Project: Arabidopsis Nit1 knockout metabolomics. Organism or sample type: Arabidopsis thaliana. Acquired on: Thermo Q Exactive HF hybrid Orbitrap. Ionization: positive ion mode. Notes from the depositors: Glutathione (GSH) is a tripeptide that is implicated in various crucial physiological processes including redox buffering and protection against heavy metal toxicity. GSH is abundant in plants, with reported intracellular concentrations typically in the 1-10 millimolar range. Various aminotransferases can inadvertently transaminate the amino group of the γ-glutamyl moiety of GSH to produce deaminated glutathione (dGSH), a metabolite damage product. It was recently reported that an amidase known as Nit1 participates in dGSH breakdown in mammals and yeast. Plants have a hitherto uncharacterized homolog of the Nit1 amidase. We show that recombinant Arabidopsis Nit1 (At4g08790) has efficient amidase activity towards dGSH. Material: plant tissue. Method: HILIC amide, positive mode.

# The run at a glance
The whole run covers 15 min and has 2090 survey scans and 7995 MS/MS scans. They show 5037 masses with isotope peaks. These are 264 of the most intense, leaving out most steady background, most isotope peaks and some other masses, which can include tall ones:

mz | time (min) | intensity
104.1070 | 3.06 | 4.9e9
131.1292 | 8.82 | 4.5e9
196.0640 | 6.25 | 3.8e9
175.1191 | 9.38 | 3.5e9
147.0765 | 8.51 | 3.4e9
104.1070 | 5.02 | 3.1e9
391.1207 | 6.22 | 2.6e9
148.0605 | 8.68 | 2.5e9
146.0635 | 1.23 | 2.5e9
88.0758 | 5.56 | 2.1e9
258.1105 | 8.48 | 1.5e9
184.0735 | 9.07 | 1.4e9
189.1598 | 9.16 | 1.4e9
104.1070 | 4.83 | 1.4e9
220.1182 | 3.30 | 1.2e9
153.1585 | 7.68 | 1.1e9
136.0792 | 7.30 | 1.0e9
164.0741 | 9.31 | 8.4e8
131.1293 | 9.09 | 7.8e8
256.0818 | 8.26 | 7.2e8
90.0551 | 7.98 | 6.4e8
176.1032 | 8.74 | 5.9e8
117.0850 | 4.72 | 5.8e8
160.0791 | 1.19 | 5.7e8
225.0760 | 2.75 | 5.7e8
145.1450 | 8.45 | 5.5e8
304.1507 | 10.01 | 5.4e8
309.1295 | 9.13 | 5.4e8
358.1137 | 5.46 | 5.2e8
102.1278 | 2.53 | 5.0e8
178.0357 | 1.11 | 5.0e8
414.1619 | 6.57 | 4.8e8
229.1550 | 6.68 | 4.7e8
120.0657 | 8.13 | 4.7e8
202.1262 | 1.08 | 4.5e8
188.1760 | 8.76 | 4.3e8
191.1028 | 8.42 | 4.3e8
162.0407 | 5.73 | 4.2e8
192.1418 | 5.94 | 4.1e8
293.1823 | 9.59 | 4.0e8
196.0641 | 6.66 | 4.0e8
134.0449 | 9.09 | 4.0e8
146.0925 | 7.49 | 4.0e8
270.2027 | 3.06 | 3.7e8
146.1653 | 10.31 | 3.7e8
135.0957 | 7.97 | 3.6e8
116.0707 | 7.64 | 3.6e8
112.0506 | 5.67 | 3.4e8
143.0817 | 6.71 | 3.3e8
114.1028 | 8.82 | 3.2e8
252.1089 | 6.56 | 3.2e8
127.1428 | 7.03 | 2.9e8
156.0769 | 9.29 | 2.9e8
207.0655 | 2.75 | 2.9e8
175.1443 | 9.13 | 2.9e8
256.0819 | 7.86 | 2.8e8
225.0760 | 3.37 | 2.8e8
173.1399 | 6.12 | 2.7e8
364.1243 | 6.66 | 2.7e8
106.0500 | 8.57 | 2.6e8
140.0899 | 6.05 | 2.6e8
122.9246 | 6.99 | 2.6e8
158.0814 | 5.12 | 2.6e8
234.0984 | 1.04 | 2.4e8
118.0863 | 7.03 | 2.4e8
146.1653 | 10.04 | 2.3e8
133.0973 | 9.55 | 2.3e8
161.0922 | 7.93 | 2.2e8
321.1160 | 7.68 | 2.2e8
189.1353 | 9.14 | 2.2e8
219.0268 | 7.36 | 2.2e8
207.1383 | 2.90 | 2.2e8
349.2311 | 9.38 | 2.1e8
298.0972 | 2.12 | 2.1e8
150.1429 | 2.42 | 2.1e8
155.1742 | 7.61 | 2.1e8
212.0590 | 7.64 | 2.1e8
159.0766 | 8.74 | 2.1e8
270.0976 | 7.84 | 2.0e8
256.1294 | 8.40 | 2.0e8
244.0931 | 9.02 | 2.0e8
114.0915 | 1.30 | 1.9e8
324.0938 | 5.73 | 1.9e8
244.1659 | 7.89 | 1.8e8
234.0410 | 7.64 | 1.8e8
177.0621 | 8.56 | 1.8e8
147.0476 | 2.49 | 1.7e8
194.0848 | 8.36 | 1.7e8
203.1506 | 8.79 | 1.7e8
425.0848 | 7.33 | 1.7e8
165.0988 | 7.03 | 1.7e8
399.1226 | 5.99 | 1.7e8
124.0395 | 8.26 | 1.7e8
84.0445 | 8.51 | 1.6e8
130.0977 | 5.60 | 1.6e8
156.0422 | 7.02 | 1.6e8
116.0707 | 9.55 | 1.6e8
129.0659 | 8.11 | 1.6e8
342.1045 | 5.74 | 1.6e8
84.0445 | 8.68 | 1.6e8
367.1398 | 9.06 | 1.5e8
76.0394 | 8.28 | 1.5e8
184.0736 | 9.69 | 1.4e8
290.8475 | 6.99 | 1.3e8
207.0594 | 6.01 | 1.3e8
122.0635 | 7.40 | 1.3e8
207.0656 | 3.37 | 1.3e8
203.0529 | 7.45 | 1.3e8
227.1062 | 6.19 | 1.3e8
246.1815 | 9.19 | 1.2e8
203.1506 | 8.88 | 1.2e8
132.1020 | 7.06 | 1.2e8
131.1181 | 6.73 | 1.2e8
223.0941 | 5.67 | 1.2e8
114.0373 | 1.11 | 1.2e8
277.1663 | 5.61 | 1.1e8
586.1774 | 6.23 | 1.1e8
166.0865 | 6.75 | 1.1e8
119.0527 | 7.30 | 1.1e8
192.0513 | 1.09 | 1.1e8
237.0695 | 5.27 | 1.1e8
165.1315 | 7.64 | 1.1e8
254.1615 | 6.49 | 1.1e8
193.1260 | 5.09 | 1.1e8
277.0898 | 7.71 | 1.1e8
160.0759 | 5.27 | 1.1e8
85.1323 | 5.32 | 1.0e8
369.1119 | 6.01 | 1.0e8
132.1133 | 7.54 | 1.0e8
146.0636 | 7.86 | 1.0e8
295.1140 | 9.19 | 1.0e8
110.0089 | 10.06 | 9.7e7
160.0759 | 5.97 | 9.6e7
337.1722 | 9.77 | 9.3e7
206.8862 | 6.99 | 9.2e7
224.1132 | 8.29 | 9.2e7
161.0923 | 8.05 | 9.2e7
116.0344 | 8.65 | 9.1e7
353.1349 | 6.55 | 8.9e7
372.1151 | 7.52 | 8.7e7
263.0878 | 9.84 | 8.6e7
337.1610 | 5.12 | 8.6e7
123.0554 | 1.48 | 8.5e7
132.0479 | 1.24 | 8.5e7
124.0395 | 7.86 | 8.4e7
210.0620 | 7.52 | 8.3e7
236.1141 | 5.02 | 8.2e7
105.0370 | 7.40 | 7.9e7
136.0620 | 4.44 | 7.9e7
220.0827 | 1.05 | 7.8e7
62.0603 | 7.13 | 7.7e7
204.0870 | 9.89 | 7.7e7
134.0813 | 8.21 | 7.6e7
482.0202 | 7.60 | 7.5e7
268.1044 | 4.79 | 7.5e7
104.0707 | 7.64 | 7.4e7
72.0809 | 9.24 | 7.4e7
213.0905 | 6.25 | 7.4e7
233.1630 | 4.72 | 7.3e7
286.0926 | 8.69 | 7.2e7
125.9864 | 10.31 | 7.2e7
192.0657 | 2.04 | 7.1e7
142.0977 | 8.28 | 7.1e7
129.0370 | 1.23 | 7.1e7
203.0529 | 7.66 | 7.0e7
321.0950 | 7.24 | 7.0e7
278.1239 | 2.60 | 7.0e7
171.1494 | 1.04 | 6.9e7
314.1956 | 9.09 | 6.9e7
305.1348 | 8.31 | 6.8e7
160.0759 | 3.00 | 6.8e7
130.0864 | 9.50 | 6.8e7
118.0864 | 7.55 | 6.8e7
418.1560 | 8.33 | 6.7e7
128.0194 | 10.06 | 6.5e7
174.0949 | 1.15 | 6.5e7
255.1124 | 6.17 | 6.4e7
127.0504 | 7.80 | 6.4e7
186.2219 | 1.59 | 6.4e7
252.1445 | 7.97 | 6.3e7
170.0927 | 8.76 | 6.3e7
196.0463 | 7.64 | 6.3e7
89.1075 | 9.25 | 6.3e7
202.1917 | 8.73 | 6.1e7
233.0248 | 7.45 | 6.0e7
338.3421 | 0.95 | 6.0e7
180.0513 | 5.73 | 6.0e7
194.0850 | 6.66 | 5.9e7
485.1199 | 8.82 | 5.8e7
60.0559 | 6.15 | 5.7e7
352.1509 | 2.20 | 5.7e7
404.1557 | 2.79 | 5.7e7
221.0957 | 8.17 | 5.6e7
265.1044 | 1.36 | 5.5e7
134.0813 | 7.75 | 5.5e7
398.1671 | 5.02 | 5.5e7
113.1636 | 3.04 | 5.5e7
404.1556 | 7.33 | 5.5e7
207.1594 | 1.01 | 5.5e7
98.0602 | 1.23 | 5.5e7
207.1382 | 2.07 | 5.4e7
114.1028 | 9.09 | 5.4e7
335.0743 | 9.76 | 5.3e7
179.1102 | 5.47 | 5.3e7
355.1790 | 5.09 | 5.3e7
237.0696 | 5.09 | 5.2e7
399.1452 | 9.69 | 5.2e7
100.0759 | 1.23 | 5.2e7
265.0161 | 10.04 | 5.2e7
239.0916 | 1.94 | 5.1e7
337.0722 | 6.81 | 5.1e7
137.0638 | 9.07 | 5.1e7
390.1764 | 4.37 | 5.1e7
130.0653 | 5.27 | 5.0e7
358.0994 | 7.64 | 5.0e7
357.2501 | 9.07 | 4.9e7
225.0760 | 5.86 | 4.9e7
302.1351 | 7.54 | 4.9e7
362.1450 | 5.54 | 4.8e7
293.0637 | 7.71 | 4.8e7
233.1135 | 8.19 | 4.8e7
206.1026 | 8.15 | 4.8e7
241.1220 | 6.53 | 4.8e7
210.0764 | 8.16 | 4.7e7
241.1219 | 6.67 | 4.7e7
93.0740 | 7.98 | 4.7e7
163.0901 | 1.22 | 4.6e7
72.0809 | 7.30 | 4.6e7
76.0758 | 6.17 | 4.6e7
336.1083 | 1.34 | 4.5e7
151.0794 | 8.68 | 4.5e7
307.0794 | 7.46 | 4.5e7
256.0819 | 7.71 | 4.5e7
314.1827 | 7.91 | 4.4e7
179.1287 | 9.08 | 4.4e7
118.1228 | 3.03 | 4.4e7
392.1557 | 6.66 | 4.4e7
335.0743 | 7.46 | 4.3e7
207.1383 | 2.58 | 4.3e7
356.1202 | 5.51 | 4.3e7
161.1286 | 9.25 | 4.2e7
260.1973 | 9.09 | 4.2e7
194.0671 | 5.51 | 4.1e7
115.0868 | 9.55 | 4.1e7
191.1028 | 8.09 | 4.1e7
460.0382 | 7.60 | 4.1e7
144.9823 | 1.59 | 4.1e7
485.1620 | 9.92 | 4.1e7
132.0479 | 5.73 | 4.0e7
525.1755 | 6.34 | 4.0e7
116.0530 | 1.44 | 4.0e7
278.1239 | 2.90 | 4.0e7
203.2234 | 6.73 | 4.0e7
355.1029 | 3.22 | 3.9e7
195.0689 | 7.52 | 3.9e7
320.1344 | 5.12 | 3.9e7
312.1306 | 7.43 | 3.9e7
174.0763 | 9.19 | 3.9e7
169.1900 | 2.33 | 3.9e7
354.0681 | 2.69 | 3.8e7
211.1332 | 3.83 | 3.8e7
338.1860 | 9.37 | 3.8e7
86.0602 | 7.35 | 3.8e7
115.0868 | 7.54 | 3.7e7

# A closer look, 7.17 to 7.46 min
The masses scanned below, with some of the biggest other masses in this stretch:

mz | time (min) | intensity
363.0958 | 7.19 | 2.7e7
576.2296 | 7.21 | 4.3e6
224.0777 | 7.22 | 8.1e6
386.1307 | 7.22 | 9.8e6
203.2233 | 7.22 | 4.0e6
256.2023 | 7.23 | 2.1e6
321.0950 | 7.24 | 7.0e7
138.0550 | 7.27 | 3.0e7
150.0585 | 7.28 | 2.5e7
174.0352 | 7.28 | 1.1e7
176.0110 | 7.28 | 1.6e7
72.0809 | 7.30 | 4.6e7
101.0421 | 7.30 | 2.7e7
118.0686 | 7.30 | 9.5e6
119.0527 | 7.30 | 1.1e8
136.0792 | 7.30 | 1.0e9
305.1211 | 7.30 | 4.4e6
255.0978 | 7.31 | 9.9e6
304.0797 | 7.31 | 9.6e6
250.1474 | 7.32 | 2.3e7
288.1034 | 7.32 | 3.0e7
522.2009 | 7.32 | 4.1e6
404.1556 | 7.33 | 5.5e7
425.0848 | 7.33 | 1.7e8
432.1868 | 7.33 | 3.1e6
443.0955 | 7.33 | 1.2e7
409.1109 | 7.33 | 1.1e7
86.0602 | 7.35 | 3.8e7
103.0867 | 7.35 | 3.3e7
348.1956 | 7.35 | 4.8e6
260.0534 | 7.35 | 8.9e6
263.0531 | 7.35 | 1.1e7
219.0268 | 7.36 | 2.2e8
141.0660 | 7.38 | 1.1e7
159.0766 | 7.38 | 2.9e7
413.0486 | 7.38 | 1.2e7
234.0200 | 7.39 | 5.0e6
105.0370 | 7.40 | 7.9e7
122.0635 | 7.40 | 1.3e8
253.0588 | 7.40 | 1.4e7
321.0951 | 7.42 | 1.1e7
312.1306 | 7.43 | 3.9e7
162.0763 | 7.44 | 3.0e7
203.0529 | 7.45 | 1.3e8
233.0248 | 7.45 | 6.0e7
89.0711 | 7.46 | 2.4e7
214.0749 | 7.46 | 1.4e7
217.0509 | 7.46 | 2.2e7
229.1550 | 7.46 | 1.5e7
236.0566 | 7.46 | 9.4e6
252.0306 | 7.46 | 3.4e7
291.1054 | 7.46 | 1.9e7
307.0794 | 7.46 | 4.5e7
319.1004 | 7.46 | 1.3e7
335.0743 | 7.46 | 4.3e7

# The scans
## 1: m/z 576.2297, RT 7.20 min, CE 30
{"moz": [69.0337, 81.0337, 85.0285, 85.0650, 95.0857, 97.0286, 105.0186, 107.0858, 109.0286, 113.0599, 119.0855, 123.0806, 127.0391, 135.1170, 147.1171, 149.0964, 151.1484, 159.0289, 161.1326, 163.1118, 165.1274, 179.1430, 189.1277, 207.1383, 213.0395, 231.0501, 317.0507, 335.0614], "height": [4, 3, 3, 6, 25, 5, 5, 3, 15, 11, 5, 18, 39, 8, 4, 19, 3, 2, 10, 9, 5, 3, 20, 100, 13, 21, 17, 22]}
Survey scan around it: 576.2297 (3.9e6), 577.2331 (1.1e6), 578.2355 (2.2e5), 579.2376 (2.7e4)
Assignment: Likely formula C25H34O14 ([M+NH4]+, ion C25H38NO14+).
Peak formulas, by exact mass: m/z 85.0650 C5H9O+; m/z 95.0857 C7H11+; m/z 97.0286 C5H5O2+; m/z 105.0186 C3H5O4+; m/z 109.0286 C6H5O2+; m/z 113.0599 C6H9O2+; m/z 119.0855 C9H11+; m/z 123.0806 C8H11O+; m/z 127.0391 C6H7O3+; m/z 135.1170 C10H15+; m/z 147.1171 C11H15+; m/z 149.0964 C10H13O+; m/z 161.1326 C12H17+; m/z 163.1118 C11H15O+; m/z 165.1274 C11H17O+; m/z 189.1277 C13H17O+; m/z 207.1383 C13H19O2+; m/z 213.0395 C9H9O6+; m/z 231.0501 C9H11O7+; m/z 317.0507 C12H13O10+; m/z 335.0614 C12H15O11+

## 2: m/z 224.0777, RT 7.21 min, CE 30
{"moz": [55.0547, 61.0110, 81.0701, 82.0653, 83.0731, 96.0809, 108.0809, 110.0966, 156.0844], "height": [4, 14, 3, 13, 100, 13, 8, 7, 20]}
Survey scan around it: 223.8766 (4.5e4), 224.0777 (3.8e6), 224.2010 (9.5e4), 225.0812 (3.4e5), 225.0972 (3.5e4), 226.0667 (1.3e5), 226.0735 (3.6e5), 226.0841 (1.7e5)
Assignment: Formula only (level 4): ion C8H18NO2S2+; adduct uncertain.
Peak formulas, by exact mass: m/z 55.0547 C4H7+ (loss of C4H11NO2S2); m/z 61.0110 C2H5S+ (loss of C6H13NO2S); m/z 82.0653 C5H8N+; m/z 96.0809 C6H10N+; m/z 108.0809 C7H10N+; m/z 110.0966 C7H12N+; m/z 156.0844 C8H14NS+

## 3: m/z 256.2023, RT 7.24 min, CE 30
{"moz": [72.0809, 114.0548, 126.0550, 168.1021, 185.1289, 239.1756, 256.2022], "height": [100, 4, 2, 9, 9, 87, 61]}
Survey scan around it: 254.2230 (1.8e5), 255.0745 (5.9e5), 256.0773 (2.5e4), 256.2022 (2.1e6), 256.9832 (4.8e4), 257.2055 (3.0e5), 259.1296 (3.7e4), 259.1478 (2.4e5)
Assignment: Likely formula C13H25N3O2 ([M+H]+, ion C13H26N3O2+).
Peak formulas, by exact mass: m/z 72.0809 C4H10N+ (loss of C9H16N2O2); m/z 168.1021 C9H14NO2+ (loss of C4H12N2); m/z 185.1289 C9H17N2O2+ (loss of C4H9N); m/z 239.1756 C13H23N2O2+ (loss of NH3); m/z 256.2022 C13H26N3O2+ precursor

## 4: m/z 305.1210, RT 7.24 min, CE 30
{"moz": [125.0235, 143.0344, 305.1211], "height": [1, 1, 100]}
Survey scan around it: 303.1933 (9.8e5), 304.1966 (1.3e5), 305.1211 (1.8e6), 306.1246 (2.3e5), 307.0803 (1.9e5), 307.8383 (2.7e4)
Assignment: Likely formula C11H22O8 ([M+Na]+, ion C11H22NaO8+). Another ion of the same compound would help confirm this.
Peak formulas, by exact mass: m/z 125.0235 C6H5O3+; m/z 143.0344 C6H7O4+; m/z 305.1211 C11H22NaO8+ precursor

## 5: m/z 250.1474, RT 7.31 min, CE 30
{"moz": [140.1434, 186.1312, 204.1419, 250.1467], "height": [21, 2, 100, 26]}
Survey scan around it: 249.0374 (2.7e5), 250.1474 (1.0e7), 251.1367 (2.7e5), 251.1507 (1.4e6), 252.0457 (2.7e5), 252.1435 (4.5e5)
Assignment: Tentatively (9-amino-9-carboxynonyl)-methyl-oxidosulfanium, C[S+]([O-])CCCCCCCCC(N)C(=O)O (C11H23NO3S, [M+H]+). Class: Carboxylic acids and derivatives.
Peak formulas, by exact mass: m/z 140.1434 C9H18N+ (loss of C2H6O3S); m/z 204.1419 C10H22NOS+ (loss of CH2O2); m/z 250.1467 C11H24NO3S+ precursor
Chance of each structure for C11H23NO3S [M+H]+: (9-amino-9-carboxynonyl)-methyl-oxidosulfanium, C[S+]([O-])CCCCCCCCC(N)C(=O)O: 0.51; N-hydroxyhexahomomethionine, CSCCCCCCCCC(NO)C(=O)O: 0.03; something else: 0.46

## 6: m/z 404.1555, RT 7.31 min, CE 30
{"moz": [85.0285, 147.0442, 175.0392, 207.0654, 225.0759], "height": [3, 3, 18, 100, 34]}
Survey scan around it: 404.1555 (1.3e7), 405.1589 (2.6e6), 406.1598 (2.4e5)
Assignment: Tentatively Sinapic acid O-glucoside, COc1cc(C=CC(=O)O)cc(OC)c1OC1OC(CO)C(O)C(O)C1O or a related isomer (C17H22O10, [M+NH4]+).
Peak formulas, by exact mass: m/z 175.0392 C10H7O3+; m/z 207.0654 C11H11O4+ (loss of C6H15NO6); m/z 225.0759 C11H13O5+ (loss of C6H13NO5)
Chance of each structure for C17H22O10 [M+NH4]+: Sinapic acid O-glucoside, COc1cc(C=CC(=O)O)cc(OC)c1OC1OC(CO)C(O)C(O)C1O: 0.26; Sinapoylhexoside, COc1cc(C=CC(=O)OC2OC(CO)C(O)C(O)C2O)cc(OC)c1O: 0.26; something else: 0.48

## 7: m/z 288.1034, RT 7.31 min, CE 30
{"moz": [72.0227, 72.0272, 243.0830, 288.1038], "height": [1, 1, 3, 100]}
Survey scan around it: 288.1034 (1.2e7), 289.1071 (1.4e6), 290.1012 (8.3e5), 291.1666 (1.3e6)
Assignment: Comes out with scan 5, and together they fit one molecule, C11H23NO3S, as [M+H]+ there and [M+K]+ here. So this ion is probably C11H23KNO3S+.

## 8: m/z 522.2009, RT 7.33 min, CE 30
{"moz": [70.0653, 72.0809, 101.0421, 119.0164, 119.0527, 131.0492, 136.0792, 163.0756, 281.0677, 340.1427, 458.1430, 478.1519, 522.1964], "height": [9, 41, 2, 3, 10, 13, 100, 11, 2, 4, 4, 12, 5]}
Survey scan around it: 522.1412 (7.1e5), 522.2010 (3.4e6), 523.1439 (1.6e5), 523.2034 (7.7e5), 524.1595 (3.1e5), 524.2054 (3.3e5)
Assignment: Candidate ion formulas, none certain: C22H36NO11S+, score 0.54. If C22H36NO11S+: fragments: 163.0756 C10H11O2+, 131.0492 C9H7O+, 119.0527 C5H11OS+. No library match.

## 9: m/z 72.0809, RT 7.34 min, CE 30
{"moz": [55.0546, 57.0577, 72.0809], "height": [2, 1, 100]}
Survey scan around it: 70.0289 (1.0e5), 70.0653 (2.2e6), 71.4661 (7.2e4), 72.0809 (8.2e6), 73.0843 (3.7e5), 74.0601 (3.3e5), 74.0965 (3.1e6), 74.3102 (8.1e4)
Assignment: Ion formula C4H10N+; adduct and structure open.
Peak formulas, by exact mass: m/z 55.0546 C4H7+ (loss of NH3); m/z 72.0809 C4H10N+ precursor

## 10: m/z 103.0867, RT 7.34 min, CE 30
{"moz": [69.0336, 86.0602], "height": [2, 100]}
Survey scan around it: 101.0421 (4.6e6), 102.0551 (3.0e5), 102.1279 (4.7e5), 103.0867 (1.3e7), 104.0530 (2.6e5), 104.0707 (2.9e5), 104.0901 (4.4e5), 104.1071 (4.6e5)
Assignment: Likely Gabamide, NCCCC(N)=O (C4H10N2O, [M+H]+).
Peak formulas, by exact mass: m/z 86.0602 C4H8NO+ (loss of NH3)
Chance of each structure for C4H10N2O [M+H]+: Gabamide, NCCCC(N)=O: 0.79; something else: 0.21

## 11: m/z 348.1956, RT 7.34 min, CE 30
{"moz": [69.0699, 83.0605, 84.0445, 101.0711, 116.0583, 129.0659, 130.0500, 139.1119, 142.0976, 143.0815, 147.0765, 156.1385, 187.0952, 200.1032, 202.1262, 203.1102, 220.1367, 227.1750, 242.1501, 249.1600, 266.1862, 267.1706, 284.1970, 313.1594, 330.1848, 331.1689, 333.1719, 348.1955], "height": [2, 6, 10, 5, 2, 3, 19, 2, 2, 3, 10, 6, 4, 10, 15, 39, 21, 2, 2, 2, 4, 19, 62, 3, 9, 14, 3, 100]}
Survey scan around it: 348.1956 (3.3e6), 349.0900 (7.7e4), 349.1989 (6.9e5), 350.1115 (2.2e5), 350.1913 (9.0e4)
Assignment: Likely formula C15H29N3O4S ([M+H]+, ion C15H30N3O4S+).
Peak formulas, by exact mass: m/z 83.0605 C4H7N2+; m/z 84.0445 C4H6NO+; m/z 101.0711 C4H9N2O+; m/z 129.0659 C5H9N2O2+; m/z 130.0500 C5H8NO3+; m/z 143.0815 C6H11N2O2+; m/z 147.0765 C5H11N2O3+; m/z 156.1385 C9H18NO+ (loss of C6H12N2O3S); m/z 200.1032 C8H14N3O3+ (loss of C7H16OS); m/z 202.1262 C10H20NOS+ (loss of C5H10N2O3); m/z 203.1102 C10H19O2S+ (loss of C5H11N3O2); m/z 220.1367 C10H22NO2S+ (loss of C5H8N2O2); m/z 266.1862 C14H24N3O2+; m/z 267.1706 C14H23N2O3+; m/z 284.1970 C14H26N3O3+ (loss of CH4OS); m/z 313.1594 C15H25N2O3S+ (loss of H2O + NH3); m/z 330.1848 C15H28N3O3S+ (loss of H2O); m/z 331.1689 C15H27N2O4S+ (loss of NH3); m/z 348.1955 C15H30N3O4S+ precursor

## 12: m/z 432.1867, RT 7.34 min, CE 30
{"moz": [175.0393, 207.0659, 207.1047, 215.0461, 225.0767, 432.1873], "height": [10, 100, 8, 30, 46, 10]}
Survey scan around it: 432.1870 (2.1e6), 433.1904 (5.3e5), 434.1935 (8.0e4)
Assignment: Likely formula C19H26O10 ([M+NH4]+, ion C19H30NO10+).
Peak formulas, by exact mass: m/z 175.0393 C10H7O3+; m/z 207.0659 C11H11O4+; m/z 225.0767 C11H13O5+; m/z 432.1873 C19H30NO10+ precursor
Chance of each structure for C19H26O10 [M+NH4]+: CCOC1OC(COC(=O)C=Cc2cc(OC)c(O)c(OC)c2)C(O)C(O)C1O (in silico): 0.15; CCOC1OC(CO)C(O)C(O)C1OC(=O)C=Cc1cc(OC)c(O)c(OC)c1: 0.09; something else: 0.76

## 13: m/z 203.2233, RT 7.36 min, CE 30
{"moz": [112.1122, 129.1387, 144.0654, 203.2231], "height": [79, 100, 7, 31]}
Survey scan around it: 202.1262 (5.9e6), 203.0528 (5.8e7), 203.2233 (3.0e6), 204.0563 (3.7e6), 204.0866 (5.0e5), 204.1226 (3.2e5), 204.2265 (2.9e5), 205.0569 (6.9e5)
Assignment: Likely Spermine, NCCCNCCCCNCCCN (C10H26N4, [M+H]+). Class: Organonitrogen compounds. The spectrum may be mixed.
Peak formulas, by exact mass: m/z 129.1387 C7H17N2+ (*CCCCNCCCN); m/z 203.2231 C10H27N4+ precursor
Chance of each structure for C10H26N4 [M+H]+: Spermine, NCCCNCCCCNCCCN: 0.72; something else: 0.28

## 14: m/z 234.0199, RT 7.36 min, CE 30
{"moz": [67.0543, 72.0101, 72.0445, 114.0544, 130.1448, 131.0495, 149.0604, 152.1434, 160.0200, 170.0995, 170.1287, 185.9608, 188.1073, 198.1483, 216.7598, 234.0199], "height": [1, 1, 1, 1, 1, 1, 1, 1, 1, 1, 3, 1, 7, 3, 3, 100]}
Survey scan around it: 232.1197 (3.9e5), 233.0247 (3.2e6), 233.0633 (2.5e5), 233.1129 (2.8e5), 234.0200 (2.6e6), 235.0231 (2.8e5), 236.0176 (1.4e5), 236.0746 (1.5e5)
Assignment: Best ion formula, uncertain: C6H13KNO4S+. Another ion of the same compound would help confirm this.

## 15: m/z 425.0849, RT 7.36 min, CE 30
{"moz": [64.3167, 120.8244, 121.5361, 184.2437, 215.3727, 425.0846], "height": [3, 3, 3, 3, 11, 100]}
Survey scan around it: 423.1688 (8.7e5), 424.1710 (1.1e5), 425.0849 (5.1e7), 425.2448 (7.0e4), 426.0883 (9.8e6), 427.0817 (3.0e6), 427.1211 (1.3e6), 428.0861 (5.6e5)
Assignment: Appears at about the same time as scan 6, and together they fit one molecule, C17H22O10, as [M+NH4]+ there and [M+K]+ here. So this ion is probably C17H22KO10+.

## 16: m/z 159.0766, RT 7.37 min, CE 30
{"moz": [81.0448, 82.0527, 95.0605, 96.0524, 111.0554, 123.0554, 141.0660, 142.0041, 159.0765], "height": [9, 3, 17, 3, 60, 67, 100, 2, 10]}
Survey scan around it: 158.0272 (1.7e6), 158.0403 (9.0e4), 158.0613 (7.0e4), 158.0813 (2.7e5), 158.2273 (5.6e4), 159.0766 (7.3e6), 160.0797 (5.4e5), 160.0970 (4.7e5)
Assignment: Likely 1-(1H-imidazol-4-yl)propane-1,2,3-triol, OCC(O)C(O)c1c[nH]cn1 (C6H10N2O3, [M+H]+).
Peak formulas, by exact mass: m/z 81.0448 C4H5N2+ (loss of C2H6O3); m/z 95.0605 C5H7N2+ (loss of CH2O2 + H2O); m/z 111.0554 C5H7N2O+ (loss of CH4O2); m/z 123.0554 C6H7N2O+ (loss of 2 H2O); m/z 141.0660 C6H9N2O2+ (loss of H2O); m/z 159.0765 C6H11N2O3+ precursor
Chance of each structure for C6H10N2O3 [M+H]+: 1-(1H-imidazol-4-yl)propane-1,2,3-triol, OCC(O)C(O)c1c[nH]cn1: 0.75; something else: 0.25

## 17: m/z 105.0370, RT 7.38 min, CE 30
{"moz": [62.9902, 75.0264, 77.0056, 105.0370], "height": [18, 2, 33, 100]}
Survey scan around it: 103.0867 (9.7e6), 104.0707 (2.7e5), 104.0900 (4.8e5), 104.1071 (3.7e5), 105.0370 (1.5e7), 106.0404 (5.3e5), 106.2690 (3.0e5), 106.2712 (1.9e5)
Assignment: Likely formula C4H8OS ([M+H]+, ion C4H9OS+).
Peak formulas, by exact mass: m/z 62.9902 CH3OS+ (loss of C3H6); m/z 75.0264 C3H7S+ (loss of CH2O); m/z 77.0056 C2H5OS+ (loss of C2H4); m/z 105.0370 C4H9OS+ precursor
Chance of each structure for C4H8OS [M+H]+: tetrahydrothiophene 1-oxide, O=S1CCCC1: 0.38; something else: 0.62

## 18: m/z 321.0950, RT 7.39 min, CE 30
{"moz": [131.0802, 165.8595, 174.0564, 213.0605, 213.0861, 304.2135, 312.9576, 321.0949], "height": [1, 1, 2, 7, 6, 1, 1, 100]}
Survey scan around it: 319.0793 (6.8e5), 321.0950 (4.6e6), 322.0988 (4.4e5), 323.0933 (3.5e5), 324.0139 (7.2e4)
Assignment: Ion formula C11H22KO8+; adduct and structure open. Another ion of the same compound would help confirm this.

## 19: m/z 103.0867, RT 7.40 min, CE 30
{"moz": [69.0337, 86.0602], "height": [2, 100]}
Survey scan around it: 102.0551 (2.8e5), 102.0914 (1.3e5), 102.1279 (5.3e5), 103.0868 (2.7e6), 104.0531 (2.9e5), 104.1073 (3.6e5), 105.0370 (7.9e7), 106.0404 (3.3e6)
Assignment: Likely Gabamide, NCCCC(N)=O (C4H10N2O, [M+H]+). Class: Carboxylic acids and derivatives.
Peak formulas, by exact mass: m/z 86.0602 C4H8NO+ (loss of NH3)
Chance of each structure for C4H10N2O [M+H]+: Gabamide, NCCCC(N)=O: 0.79; something else: 0.21

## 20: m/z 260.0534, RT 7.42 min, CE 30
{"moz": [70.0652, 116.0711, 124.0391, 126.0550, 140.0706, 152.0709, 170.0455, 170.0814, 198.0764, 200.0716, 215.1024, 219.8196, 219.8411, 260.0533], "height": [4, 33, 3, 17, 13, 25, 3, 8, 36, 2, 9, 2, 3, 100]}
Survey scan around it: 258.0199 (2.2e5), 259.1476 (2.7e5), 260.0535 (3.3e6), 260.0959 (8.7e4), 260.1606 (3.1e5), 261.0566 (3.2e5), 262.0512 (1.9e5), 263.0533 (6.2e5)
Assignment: Best ion formula, uncertain: C6H15NO8P+. This scan alone may not settle the call.

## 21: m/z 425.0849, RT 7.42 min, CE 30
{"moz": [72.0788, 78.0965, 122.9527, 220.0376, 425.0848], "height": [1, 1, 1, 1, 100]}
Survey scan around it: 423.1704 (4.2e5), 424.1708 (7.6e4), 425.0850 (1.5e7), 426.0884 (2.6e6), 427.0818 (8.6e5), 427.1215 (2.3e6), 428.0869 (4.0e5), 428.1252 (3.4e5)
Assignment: Elutes with scan 6, and the two masses fit one molecule, C17H22O10, as [M+NH4]+ there and [M+K]+ here. So this ion is probably C17H22KO10+.

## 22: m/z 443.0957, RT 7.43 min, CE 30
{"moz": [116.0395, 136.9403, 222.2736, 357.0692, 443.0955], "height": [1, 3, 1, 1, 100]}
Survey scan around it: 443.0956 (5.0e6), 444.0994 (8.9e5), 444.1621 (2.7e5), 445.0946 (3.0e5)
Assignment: Ion formula C17H24KO11+; adduct and structure open. Another ion of the same compound would help confirm this.

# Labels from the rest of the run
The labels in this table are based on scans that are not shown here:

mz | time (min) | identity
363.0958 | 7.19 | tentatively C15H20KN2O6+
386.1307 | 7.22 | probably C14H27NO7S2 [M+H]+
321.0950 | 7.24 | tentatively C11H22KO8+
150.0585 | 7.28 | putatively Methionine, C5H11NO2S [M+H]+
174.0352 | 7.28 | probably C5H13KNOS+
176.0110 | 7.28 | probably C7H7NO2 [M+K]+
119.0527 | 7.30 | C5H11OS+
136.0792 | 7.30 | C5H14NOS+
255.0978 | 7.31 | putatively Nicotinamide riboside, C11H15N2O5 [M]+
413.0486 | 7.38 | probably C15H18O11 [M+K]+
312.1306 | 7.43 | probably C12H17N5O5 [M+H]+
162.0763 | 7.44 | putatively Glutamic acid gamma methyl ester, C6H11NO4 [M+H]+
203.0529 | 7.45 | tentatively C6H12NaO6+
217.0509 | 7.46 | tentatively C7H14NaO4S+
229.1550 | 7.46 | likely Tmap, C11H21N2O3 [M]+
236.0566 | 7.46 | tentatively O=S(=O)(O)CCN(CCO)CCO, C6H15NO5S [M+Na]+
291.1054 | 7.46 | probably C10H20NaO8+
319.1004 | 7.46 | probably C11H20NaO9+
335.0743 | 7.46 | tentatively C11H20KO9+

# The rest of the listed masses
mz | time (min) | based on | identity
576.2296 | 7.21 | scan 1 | probably C25H34O14 [M+NH4]+
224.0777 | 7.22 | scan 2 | C8H18NO2S2+
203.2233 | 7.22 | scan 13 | likely Spermine, C10H26N4 [M+H]+ (the spectrum may be mixed)
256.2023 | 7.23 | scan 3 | probably C13H25N3O2 [M+H]+
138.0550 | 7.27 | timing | probably [M+H]+ of the molecule that gives 176.0110 (C7H7NO2)
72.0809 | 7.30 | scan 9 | C4H10N+
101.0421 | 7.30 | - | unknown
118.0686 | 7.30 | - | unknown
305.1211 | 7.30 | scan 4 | probably C11H22O8 [M+Na]+
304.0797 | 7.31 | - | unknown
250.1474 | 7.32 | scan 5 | tentatively (9-amino-9-carboxynonyl)-methyl-oxidosulfanium, C11H23NO3S [M+H]+
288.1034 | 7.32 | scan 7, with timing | probably [M+K]+ of the molecule that gives 250.1474 (C11H23NO3S)
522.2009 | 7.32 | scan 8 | unknown
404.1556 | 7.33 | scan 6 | tentatively Sinapic acid O-glucoside or an isomer, C17H22O10 [M+NH4]+
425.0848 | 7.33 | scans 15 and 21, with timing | probably [M+K]+ of the molecule that gives 404.1556 (tentatively Sinapic acid O-glucoside or an isomer)
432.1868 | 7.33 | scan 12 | probably C19H26O10 [M+NH4]+
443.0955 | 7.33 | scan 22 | probably C17H24KO11+
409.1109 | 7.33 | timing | probably [M+Na]+ of the molecule that gives 404.1556 (tentatively Sinapic acid O-glucoside or an isomer)
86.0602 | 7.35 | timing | probably [M+H-NH3]+ of the molecule that gives 103.0867 (likely Gabamide)
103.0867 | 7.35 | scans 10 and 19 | likely Gabamide, C4H10N2O [M+H]+
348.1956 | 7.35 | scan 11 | probably C15H29N3O4S [M+H]+
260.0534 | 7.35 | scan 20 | tentatively C6H15NO8P+
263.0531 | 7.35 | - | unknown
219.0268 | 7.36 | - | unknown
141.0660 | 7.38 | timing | probably [M+H-H2O]+ of the molecule that gives 159.0766 (likely 1-(1H-imidazol-4-yl)propane-1,2,3-triol)
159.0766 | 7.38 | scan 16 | likely 1-(1H-imidazol-4-yl)propane-1,2,3-triol, C6H10N2O3 [M+H]+
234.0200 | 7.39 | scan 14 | tentatively C6H13KNO4S+
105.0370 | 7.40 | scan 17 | probably C4H8OS [M+H]+
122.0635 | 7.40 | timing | probably [M+NH4]+ of the molecule that gives 105.0370 (C4H8OS)
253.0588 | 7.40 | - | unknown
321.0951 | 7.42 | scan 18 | probably C11H22KO8+
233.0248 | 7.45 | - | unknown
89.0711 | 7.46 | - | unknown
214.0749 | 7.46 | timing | probably [M+H]+ of the molecule that gives 236.0566 (tentatively O=S(=O)(O)CCN(CCO)CCO)
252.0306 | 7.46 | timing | probably [M+K]+ of the molecule that gives 236.0566 (tentatively O=S(=O)(O)CCN(CCO)CCO)
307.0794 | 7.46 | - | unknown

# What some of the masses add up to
- At 7.28 min, 2 masses probably come from one molecule, C7H7NO2: 176.0110 [M+K]+ and 138.0550 [M+H]+.
- At 7.32 min, 2 masses probably come from one molecule, tentatively (9-amino-9-carboxynonyl)-methyl-oxidosulfanium (C11H23NO3S): 250.1474 [M+H]+ and 288.1034 [M+K]+.
- At 7.33 min, 3 masses probably come from one molecule, tentatively Sinapic acid O-glucoside or an isomer (C17H22O10): 404.1556 [M+NH4]+, 409.1109 [M+Na]+ and 425.0848 [M+K]+.
- At 7.35 min, 2 masses probably come from one molecule, likely Gabamide (C4H10N2O): 103.0867 [M+H]+ and 86.0602 [M+H-NH3]+.
- At 7.38 min, 2 masses probably come from one molecule, likely 1-(1H-imidazol-4-yl)propane-1,2,3-triol (C6H10N2O3): 159.0766 [M+H]+ and 141.0660 [M+H-H2O]+.
- At 7.40 min, 2 masses probably come from one molecule, C4H8OS: 105.0370 [M+H]+ and 122.0635 [M+NH4]+.
- At 7.46 min, 3 masses probably come from one molecule, tentatively O=S(=O)(O)CCN(CCO)CCO (C6H15NO5S): 236.0566 [M+Na]+, 214.0749 [M+H]+ and 252.0306 [M+K]+.